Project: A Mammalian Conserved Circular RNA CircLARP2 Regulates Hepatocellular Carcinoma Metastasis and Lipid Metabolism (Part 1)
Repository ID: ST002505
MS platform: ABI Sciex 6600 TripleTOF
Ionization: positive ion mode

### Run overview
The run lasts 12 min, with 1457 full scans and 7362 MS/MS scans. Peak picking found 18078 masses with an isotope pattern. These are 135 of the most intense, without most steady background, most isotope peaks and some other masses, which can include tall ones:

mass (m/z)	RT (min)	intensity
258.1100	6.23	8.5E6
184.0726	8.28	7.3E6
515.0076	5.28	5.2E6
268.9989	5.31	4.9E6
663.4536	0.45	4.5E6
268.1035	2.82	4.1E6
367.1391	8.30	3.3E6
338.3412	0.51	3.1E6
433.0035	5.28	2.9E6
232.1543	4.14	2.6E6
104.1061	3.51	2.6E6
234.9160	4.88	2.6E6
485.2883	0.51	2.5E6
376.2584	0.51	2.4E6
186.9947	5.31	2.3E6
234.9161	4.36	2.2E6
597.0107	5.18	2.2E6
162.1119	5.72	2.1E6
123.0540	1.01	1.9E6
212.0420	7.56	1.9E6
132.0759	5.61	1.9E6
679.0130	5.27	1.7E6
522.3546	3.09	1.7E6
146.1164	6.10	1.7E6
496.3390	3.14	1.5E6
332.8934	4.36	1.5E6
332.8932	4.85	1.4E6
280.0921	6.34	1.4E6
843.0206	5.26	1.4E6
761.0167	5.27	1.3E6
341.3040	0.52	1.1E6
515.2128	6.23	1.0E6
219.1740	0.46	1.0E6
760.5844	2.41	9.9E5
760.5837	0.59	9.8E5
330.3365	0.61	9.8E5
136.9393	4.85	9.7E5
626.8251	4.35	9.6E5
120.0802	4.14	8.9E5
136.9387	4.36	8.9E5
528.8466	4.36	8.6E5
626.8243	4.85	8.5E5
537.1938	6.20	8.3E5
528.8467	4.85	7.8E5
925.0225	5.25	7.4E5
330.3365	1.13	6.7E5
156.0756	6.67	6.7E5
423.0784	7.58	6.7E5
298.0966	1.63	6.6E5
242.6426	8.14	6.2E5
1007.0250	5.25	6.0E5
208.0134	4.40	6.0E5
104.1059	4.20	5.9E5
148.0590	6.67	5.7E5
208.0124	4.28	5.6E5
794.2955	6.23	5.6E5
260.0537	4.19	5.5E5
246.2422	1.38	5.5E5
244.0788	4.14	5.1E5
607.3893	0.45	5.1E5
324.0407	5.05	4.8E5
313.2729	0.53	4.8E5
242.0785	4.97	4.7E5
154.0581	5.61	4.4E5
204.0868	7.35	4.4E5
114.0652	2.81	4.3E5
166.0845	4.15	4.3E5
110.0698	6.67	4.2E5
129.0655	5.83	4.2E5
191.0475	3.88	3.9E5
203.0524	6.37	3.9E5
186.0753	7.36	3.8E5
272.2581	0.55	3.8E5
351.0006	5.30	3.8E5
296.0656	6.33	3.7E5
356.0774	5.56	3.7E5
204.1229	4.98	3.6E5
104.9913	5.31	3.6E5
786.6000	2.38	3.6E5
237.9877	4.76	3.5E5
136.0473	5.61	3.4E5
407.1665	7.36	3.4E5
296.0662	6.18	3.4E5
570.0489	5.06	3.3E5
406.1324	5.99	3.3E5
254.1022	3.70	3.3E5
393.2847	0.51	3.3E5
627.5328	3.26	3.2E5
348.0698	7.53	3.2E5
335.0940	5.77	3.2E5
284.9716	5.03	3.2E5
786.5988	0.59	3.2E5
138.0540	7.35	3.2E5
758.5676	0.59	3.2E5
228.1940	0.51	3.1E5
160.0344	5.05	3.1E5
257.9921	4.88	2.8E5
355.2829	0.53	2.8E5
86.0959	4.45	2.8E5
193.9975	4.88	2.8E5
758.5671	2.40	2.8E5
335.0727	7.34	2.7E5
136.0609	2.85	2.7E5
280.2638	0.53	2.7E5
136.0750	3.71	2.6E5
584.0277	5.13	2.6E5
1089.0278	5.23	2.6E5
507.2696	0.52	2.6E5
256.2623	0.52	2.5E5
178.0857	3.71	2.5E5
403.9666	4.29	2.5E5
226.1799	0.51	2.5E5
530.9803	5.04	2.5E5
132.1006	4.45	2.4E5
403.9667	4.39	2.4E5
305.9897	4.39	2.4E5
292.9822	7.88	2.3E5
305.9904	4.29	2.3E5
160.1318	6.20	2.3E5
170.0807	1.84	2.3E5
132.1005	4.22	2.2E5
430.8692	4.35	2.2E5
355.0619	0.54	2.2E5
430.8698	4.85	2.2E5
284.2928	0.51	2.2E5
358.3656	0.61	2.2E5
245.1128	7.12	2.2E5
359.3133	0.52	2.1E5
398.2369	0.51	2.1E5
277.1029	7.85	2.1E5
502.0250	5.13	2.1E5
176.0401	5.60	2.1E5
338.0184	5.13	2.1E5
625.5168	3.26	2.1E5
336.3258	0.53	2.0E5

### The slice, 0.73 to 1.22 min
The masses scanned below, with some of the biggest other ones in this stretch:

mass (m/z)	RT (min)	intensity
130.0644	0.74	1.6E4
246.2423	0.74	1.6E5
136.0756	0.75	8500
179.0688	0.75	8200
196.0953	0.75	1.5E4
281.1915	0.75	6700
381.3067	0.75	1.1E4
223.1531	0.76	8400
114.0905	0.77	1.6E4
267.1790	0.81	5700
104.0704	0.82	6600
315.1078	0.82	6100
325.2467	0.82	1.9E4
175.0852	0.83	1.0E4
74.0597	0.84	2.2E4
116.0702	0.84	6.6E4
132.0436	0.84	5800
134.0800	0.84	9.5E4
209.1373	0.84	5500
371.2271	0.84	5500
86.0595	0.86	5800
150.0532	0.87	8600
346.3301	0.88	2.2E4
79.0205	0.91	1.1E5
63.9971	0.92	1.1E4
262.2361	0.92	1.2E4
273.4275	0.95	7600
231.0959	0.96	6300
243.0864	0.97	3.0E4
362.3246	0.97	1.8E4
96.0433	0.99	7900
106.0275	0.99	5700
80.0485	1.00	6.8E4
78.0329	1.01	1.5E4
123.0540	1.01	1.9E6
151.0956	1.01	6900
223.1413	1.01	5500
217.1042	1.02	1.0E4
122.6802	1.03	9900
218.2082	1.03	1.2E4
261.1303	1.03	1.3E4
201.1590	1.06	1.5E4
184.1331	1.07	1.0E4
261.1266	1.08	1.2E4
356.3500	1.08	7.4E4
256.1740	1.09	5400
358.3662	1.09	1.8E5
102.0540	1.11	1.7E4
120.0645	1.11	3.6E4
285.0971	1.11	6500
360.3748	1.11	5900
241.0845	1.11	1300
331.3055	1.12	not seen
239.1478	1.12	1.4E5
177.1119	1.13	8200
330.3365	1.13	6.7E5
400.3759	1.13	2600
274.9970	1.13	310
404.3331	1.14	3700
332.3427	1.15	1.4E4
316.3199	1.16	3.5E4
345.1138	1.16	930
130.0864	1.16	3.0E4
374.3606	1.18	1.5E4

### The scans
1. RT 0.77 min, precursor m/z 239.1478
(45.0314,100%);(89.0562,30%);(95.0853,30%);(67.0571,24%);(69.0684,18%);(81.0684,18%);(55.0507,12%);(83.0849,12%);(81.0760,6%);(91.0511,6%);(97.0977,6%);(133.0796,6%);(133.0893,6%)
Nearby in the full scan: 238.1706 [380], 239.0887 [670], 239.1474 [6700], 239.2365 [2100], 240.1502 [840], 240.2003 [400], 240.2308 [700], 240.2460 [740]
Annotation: Composition C10H23O6+; not identified further. A better scan would help confirm this. Some main peaks are unassigned, so the spectrum may be mixed.

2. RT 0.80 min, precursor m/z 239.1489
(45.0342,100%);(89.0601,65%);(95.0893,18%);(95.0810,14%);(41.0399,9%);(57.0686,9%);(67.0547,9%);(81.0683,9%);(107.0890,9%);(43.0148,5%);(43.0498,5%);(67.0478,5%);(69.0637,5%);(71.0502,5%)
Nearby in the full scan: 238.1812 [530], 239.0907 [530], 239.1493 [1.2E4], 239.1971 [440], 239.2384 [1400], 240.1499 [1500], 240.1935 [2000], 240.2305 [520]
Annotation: Tentatively pentaethylene glycol, OCCOCCOCCOCCOCCO (C10H22O6, [M+H]+). (p = 0.61). Class: Organooxygen compounds. A better scan would help confirm this.
Assigned peaks: 41.0399 C3H5+ | 45.0342 C2H5O+ | 57.0686 C4H9+ | 67.0547 C5H7+ | 71.0502 C4H7O+ | 81.0683 C6H9+ | 89.0601 C4H9O2+
Possible structures for C10H22O6 [M+H]+ (probability): pentaethylene glycol, OCCOCCOCCOCCOCCO 0.61 | none of these 0.39

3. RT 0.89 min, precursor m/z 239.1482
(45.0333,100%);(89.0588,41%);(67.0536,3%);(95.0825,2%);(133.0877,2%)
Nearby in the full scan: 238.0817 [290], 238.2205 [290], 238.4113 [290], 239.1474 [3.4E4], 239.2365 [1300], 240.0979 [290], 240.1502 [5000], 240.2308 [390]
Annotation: Tentatively pentaethylene glycol, OCCOCCOCCOCCOCCO (C10H22O6, [M+H]+). (p = 0.66). Class: Organooxygen compounds.
Assigned peaks: 45.0333 C2H5O+ | 89.0588 C4H9O2+
Possible structures for C10H22O6 [M+H]+ (probability): pentaethylene glycol, OCCOCCOCCOCCOCCO 0.66 | none of these 0.34

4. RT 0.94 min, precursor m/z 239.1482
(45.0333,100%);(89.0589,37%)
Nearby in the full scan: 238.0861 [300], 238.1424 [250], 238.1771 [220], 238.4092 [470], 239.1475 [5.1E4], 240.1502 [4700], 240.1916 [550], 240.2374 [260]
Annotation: Tentatively pentaethylene glycol, OCCOCCOCCOCCOCCO (C10H22O6, [M+H]+). (p = 0.51).
Assigned peaks: 45.0333 C2H5O+ | 89.0589 C4H9O2+
Possible structures for C10H22O6 [M+H]+ (probability): pentaethylene glycol, OCCOCCOCCOCCOCCO 0.51 | none of these 0.49

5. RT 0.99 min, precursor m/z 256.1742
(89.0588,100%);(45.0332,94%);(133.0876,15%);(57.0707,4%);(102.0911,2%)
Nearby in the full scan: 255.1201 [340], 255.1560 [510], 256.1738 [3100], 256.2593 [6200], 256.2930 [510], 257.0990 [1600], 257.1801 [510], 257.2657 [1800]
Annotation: Comes out with scan 2, and together they fit one molecule, C10H22O6, as [M+H]+ there and [M+NH4]+ here. The ion is then C10H26NO6+.
Assigned peaks: 45.0332 C2H5O+ | 57.0707 C4H9+ | 89.0588 C4H9O2+
Possible structures for C10H22O6 [M+NH4]+ (probability): pentaethylene glycol, OCCOCCOCCOCCOCCO 0.16 | none of these 0.84

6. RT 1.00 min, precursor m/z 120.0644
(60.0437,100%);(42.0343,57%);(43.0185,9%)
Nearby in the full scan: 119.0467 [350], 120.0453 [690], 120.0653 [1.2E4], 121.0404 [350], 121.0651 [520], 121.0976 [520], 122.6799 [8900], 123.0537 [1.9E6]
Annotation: Tentatively COC(=O)C(N)CO (C4H9NO3, [M+H]+). (p = 0.62).
Assigned peaks: 42.0343 C2H4N+ (loss of C2H6O3) | 43.0185 C2H3O+ (loss of C2H7NO2) | 60.0437 C2H6NO+ (loss of C2H4O2)
Possible structures for C4H9NO3 [M+H]+ (probability): COC(=O)C(N)CO 0.62 | none of these 0.38

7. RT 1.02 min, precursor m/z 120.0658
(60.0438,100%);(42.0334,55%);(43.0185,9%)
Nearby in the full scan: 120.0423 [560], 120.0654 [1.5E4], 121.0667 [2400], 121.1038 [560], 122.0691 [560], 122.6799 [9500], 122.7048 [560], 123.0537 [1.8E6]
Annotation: Losses from the precursor: C2H4O2 to 60.0438. By mass alone: 60.0438 C2H6NO+, 43.0185 C2H3O+, 42.0334 C2H4N+. No confident formula. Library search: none.

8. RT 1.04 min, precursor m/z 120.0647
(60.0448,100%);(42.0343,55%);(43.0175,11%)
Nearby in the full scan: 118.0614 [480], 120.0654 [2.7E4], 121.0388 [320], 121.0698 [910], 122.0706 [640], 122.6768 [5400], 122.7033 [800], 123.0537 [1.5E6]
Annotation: Tentatively COC(=O)C(N)CO (C4H9NO3, [M+H]+). (p = 0.62).
Assigned peaks: 42.0343 C2H4N+ (loss of C2H6O3) | 43.0175 C2H3O+ (loss of C2H7NO2) | 60.0448 C2H6NO+ (loss of C2H4O2)
Possible structures for C4H9NO3 [M+H]+ (probability): COC(=O)C(N)CO 0.62 | none of these 0.38

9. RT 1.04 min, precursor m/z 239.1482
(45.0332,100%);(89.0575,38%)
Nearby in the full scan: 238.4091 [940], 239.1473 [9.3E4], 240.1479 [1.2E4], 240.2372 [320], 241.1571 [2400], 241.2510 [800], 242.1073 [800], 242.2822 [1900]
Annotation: Tentatively pentaethylene glycol, OCCOCCOCCOCCOCCO (C10H22O6, [M+H]+). (p = 0.66).
Assigned peaks: 45.0332 C2H5O+
Possible structures for C10H22O6 [M+H]+ (probability): pentaethylene glycol, OCCOCCOCCOCCOCCO 0.66 | none of these 0.34

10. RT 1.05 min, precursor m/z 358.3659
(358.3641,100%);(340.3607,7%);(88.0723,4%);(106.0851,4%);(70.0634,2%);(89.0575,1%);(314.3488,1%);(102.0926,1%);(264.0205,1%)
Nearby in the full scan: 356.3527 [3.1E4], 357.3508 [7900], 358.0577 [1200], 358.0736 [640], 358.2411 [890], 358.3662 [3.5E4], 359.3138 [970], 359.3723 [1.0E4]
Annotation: Best ion formula, uncertain: C22H48NO2+. This spectrum alone may not be enough to confirm it.

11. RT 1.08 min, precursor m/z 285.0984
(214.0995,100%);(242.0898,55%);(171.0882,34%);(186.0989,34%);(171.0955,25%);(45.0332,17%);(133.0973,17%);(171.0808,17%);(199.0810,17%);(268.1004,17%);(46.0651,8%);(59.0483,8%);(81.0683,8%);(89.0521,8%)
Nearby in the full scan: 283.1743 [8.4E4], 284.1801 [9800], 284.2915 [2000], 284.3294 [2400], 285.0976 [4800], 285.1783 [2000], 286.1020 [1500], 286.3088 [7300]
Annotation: By mass alone: 59.0483 C3H7O+, 46.0651 C2H8N+, 45.0332 C2H5O+. No confident formula. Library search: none.

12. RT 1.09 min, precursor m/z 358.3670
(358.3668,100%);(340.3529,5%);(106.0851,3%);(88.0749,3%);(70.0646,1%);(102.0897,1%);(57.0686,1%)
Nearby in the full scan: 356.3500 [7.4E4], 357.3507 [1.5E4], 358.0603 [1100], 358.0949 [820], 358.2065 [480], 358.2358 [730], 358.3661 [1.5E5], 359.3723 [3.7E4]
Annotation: Composition C22H48NO2+; not identified further. (p = 1.00).
Assigned peaks: 57.0686 C4H9+ | 358.3668 precursor

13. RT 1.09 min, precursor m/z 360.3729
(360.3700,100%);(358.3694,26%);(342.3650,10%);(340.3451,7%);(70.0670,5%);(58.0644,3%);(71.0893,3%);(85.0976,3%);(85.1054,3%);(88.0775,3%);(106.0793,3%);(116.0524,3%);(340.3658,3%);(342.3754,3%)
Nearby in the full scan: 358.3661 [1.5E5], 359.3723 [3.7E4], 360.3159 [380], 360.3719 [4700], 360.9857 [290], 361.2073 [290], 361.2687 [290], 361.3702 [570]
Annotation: Best ion formula, uncertain: C22H48NO2+. What was isolated is the M+2 isotope of that ion.

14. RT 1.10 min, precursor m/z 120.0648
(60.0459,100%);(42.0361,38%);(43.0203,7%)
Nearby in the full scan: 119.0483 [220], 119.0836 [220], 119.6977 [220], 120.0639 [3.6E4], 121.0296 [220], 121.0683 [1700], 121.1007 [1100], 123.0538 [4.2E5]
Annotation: Best ion formula, uncertain: C4H10NO3+. Another ion of the same compound would help confirm this. (p = 0.90).
Assigned peaks: 60.0459 C2H6NO+ (loss of C2H4O2)

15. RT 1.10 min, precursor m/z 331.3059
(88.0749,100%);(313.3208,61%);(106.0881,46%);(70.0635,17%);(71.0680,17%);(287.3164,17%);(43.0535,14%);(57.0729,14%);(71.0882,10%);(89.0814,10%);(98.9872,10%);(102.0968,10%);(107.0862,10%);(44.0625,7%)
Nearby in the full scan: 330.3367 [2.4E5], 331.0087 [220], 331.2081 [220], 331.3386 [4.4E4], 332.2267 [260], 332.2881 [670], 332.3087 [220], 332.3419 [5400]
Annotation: Losses from the precursor: CO2 to 287.3164. By mass alone: 107.0862 C8H11+, 88.0749 C4H10NO+, 70.0635 C4H8N+, 43.0535 C3H7+. Often a marker: 70.0635 (proline immonium); isomers are possible. No confident formula. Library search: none.

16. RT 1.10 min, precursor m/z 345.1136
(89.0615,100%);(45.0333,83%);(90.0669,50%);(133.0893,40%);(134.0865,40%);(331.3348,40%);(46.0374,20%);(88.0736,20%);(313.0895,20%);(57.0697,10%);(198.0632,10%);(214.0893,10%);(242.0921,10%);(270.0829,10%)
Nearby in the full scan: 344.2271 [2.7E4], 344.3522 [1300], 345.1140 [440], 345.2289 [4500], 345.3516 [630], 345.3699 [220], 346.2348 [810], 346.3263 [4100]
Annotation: By mass alone: 57.0697 C4H9+, 45.0333 C2H5O+. No confident formula. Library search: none. The spectrum may be mixed.

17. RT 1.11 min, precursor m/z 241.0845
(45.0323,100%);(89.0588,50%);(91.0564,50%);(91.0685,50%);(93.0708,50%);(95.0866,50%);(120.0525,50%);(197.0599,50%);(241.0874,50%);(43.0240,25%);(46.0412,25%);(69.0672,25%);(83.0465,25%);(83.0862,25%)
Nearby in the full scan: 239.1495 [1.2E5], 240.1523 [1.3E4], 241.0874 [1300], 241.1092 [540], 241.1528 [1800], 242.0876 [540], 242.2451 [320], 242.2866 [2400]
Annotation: By mass alone: 95.0866 C7H11+, 93.0708 C7H9+, 89.0588 C4H9O2+, 83.0862 C6H11+, 45.0323 C2H5O+. Often a marker: 89.0588 (polyethylene glycol unit); isomers are possible. No confident formula. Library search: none. The spectrum may be mixed.

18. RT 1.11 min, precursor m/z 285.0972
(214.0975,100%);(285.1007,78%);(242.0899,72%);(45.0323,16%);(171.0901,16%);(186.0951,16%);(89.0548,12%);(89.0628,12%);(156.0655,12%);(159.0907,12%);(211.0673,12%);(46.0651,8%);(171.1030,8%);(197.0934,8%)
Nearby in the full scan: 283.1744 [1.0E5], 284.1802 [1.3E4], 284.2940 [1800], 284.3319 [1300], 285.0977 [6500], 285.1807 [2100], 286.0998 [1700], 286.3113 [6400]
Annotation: Best ion formula, uncertain: C14H13N4O3+. (p = 0.53).
Assigned peaks: 159.0907 C10H11N2+ | 171.0901 C11H11N2+ | 214.0975 C12H12N3O+ (loss of C2HNO2) | 242.0899 C13H12N3O2+ (loss of HNCO) | 285.1007 precursor

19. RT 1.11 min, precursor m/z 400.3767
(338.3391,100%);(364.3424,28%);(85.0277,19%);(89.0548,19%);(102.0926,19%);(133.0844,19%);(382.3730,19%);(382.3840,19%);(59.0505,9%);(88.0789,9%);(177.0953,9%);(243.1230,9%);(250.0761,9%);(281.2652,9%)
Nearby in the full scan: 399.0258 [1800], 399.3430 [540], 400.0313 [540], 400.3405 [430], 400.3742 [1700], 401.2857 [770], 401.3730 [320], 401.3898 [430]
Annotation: Likely formula C24H49NO3 ([M+H]+, ion C24H50NO3+). A better scan would help confirm this. (p = 0.84).
Assigned peaks: 59.0505 C3H7O+ | 85.0277 C4H5O2+ | 102.0926 C5H12NO+ | 338.3391 C22H44NO+ (loss of C2H6O2)
Possible structures for C24H49NO3 [M+H]+ (probability): CCCCCCCCC=CCCCCCCCCN(CCO)CCOCCO 0.41 | none of these 0.59

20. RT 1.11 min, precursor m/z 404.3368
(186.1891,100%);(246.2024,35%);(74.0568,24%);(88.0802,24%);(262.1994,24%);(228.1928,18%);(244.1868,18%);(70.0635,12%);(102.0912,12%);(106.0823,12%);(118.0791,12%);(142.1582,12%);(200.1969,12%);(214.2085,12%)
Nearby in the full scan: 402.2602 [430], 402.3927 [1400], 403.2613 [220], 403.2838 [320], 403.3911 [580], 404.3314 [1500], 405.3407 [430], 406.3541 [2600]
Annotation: By mass alone: 142.1582 C9H20N+, 70.0635 C4H8N+. No confident formula. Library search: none.

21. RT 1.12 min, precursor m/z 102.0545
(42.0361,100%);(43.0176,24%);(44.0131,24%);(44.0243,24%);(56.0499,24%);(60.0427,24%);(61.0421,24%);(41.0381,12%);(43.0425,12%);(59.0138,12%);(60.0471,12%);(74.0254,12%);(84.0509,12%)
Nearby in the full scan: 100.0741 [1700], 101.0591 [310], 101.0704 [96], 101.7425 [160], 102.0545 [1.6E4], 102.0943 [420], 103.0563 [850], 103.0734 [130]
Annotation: Best ion formula, uncertain: C4H8NO2+. A better scan would help confirm this. Some main peaks are unassigned, so the spectrum may be mixed.

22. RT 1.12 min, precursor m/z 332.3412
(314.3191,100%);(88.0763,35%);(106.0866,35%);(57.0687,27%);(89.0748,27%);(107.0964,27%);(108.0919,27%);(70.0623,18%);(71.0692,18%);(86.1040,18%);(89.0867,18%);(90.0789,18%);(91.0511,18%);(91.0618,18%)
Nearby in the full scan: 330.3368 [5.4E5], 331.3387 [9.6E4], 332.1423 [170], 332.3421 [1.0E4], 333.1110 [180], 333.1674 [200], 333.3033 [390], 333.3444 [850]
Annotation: By mass alone: 106.0866 C4H12NO2+, 88.0763 C4H10NO+, 57.0687 C4H9+. No confident formula. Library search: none.

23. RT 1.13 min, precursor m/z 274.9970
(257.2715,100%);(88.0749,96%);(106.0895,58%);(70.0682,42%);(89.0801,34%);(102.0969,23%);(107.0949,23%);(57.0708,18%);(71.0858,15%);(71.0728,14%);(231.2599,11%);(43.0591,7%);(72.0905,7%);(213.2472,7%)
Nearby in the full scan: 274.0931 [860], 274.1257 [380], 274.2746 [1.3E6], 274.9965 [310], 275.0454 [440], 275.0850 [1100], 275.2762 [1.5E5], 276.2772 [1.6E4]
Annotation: By mass alone: 71.0858 C5H11+, 57.0708 C4H9+. No confident formula. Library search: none. The spectrum may be mixed.

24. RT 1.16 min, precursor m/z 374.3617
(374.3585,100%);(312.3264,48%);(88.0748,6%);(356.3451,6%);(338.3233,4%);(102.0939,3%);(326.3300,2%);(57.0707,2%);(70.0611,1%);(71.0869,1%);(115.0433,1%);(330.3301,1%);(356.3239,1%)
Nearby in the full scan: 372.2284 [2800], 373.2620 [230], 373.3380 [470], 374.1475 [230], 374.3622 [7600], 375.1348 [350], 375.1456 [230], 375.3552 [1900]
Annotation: Likely formula C22H47NO3 ([M+H]+, ion C22H48NO3+). A better scan would help confirm this. (p = 0.90).
Assigned peaks: 88.0748 C4H10NO+ | 312.3264 C20H42NO+ (loss of C2H6O2) | 374.3585 precursor
Possible structures for C22H47NO3 [M+H]+ (probability): 2-[hexadecyl-[2-(2-hydroxyethoxy)ethyl]amino]ethanol, CCCCCCCCCCCCCCCCN(CCO)CCOCCO 0.37 | none of these 0.63

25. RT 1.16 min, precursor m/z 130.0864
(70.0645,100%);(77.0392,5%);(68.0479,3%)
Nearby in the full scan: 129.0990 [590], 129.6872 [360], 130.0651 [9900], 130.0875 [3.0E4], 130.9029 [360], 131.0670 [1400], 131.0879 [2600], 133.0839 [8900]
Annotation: Best ion formula, uncertain: C6H12NO2+. (p = 0.88).
Assigned peaks: 70.0645 C4H8N+ (loss of C2H4O2) | 77.0392 C6H5+ (loss of 2 H2O + NH3)
Possible structures for C6H11NO2 [M+H]+ (probability): O=C(O)CC1CCCN1 0.09 | Methyl D-prolinate, COC(=O)C1CCCN1 0.06 | none of these 0.85

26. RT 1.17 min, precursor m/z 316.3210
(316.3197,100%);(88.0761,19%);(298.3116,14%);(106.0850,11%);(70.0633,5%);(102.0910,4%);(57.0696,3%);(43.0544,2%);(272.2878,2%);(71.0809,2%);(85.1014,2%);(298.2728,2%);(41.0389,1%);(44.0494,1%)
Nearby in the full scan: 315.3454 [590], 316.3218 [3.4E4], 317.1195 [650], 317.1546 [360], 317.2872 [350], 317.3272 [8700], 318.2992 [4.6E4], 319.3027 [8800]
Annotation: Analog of Lauryldiethanolamine (CCCCCCCCCCCCN(CCO)CCO); mass difference +42.0470, +C3H6. Formula C19H41NO2, [M+H]+. The scaffold is a hypothesis.
Assigned peaks: 57.0696 C4H9+ | 85.1014 C6H13+ | 88.0761 C4H10NO+ | 102.0910 C5H12NO+ | 106.0850 C4H12NO2+ | 298.3116 C19H40NO+ (loss of H2O) | 316.3197 precursor

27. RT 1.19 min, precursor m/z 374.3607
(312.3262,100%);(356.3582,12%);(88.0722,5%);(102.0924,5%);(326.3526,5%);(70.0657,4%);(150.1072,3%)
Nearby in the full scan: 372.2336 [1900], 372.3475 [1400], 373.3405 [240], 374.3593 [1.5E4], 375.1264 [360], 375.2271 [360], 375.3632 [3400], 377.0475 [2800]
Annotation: Likely formula C22H47NO3 ([M+H]+, ion C22H48NO3+). (p = 0.94).
Assigned peaks: 102.0924 C5H12NO+ | 312.3262 C20H42NO+ (loss of C2H6O2)
Possible structures for C22H47NO3 [M+H]+ (probability): 2-[hexadecyl-[2-(2-hydroxyethoxy)ethyl]amino]ethanol, CCCCCCCCCCCCCCCCN(CCO)CCOCCO 0.41 | none of these 0.59

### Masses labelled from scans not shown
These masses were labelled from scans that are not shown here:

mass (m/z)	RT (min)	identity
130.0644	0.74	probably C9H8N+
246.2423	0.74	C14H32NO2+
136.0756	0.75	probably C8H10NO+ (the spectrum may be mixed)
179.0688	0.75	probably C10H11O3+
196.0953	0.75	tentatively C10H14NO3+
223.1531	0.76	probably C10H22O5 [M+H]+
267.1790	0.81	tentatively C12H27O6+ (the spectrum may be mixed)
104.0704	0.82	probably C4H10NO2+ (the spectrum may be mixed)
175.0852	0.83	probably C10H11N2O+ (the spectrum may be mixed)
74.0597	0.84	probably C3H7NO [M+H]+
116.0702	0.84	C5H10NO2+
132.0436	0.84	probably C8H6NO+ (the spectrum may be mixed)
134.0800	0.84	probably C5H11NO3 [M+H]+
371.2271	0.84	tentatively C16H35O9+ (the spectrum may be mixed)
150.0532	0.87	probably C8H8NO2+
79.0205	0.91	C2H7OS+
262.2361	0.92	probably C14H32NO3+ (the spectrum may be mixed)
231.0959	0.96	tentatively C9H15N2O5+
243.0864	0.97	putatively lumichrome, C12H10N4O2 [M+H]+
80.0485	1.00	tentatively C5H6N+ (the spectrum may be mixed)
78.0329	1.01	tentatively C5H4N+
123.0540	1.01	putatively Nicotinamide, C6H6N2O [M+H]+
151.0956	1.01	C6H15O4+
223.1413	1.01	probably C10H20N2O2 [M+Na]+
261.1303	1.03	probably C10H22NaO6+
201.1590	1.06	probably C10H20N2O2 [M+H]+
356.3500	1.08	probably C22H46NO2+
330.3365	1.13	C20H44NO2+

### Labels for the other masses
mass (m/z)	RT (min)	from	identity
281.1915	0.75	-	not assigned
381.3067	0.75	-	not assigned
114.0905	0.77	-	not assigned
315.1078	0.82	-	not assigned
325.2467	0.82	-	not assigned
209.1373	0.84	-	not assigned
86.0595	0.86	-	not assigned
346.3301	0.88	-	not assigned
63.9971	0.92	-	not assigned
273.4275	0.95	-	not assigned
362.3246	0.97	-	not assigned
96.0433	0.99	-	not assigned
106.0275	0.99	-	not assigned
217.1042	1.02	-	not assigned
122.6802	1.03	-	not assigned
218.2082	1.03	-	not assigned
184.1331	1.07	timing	probably [M+H-NH3]+ of the molecule that gives 201.1590 (C10H20N2O2)
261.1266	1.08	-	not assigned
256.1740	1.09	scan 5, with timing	probably [M+NH4]+ of the molecule that gives 239.1478 (tentatively pentaethylene glycol), usually a lab contaminant
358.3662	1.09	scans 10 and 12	tentatively C22H48NO2+
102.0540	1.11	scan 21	tentatively C4H8NO2+ (the spectrum may be mixed)
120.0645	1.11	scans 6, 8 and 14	tentatively COC(=O)C(N)CO, C4H9NO3 [M+H]+
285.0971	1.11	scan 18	tentatively C14H13N4O3+
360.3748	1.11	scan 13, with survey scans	probably an isotope peak of 358.3662
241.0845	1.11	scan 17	not assigned
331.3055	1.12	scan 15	not assigned
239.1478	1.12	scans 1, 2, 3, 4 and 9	tentatively pentaethylene glycol, C10H22O6 [M+H]+, usually a lab contaminant
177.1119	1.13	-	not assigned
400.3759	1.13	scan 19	probably C24H49NO3 [M+H]+
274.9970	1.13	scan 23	not assigned
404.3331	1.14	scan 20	not assigned
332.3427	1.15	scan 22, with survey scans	probably an isotope peak of 330.3365
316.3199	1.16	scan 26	probably C19H41NO2 [M+H]+
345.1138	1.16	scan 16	not assigned
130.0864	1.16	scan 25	tentatively C6H12NO2+
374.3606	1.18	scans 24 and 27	probably C22H47NO3 [M+H]+

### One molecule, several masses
- At 1.06 min, 2 masses probably come from one molecule, C10H20N2O2: 201.1590 [M+H]+ and 184.1331 [M+H-NH3]+.
- At 1.12 min, 2 masses probably come from one molecule, tentatively pentaethylene glycol (C10H22O6), usually a lab contaminant: 239.1478 [M+H]+ and 256.1740 [M+NH4]+.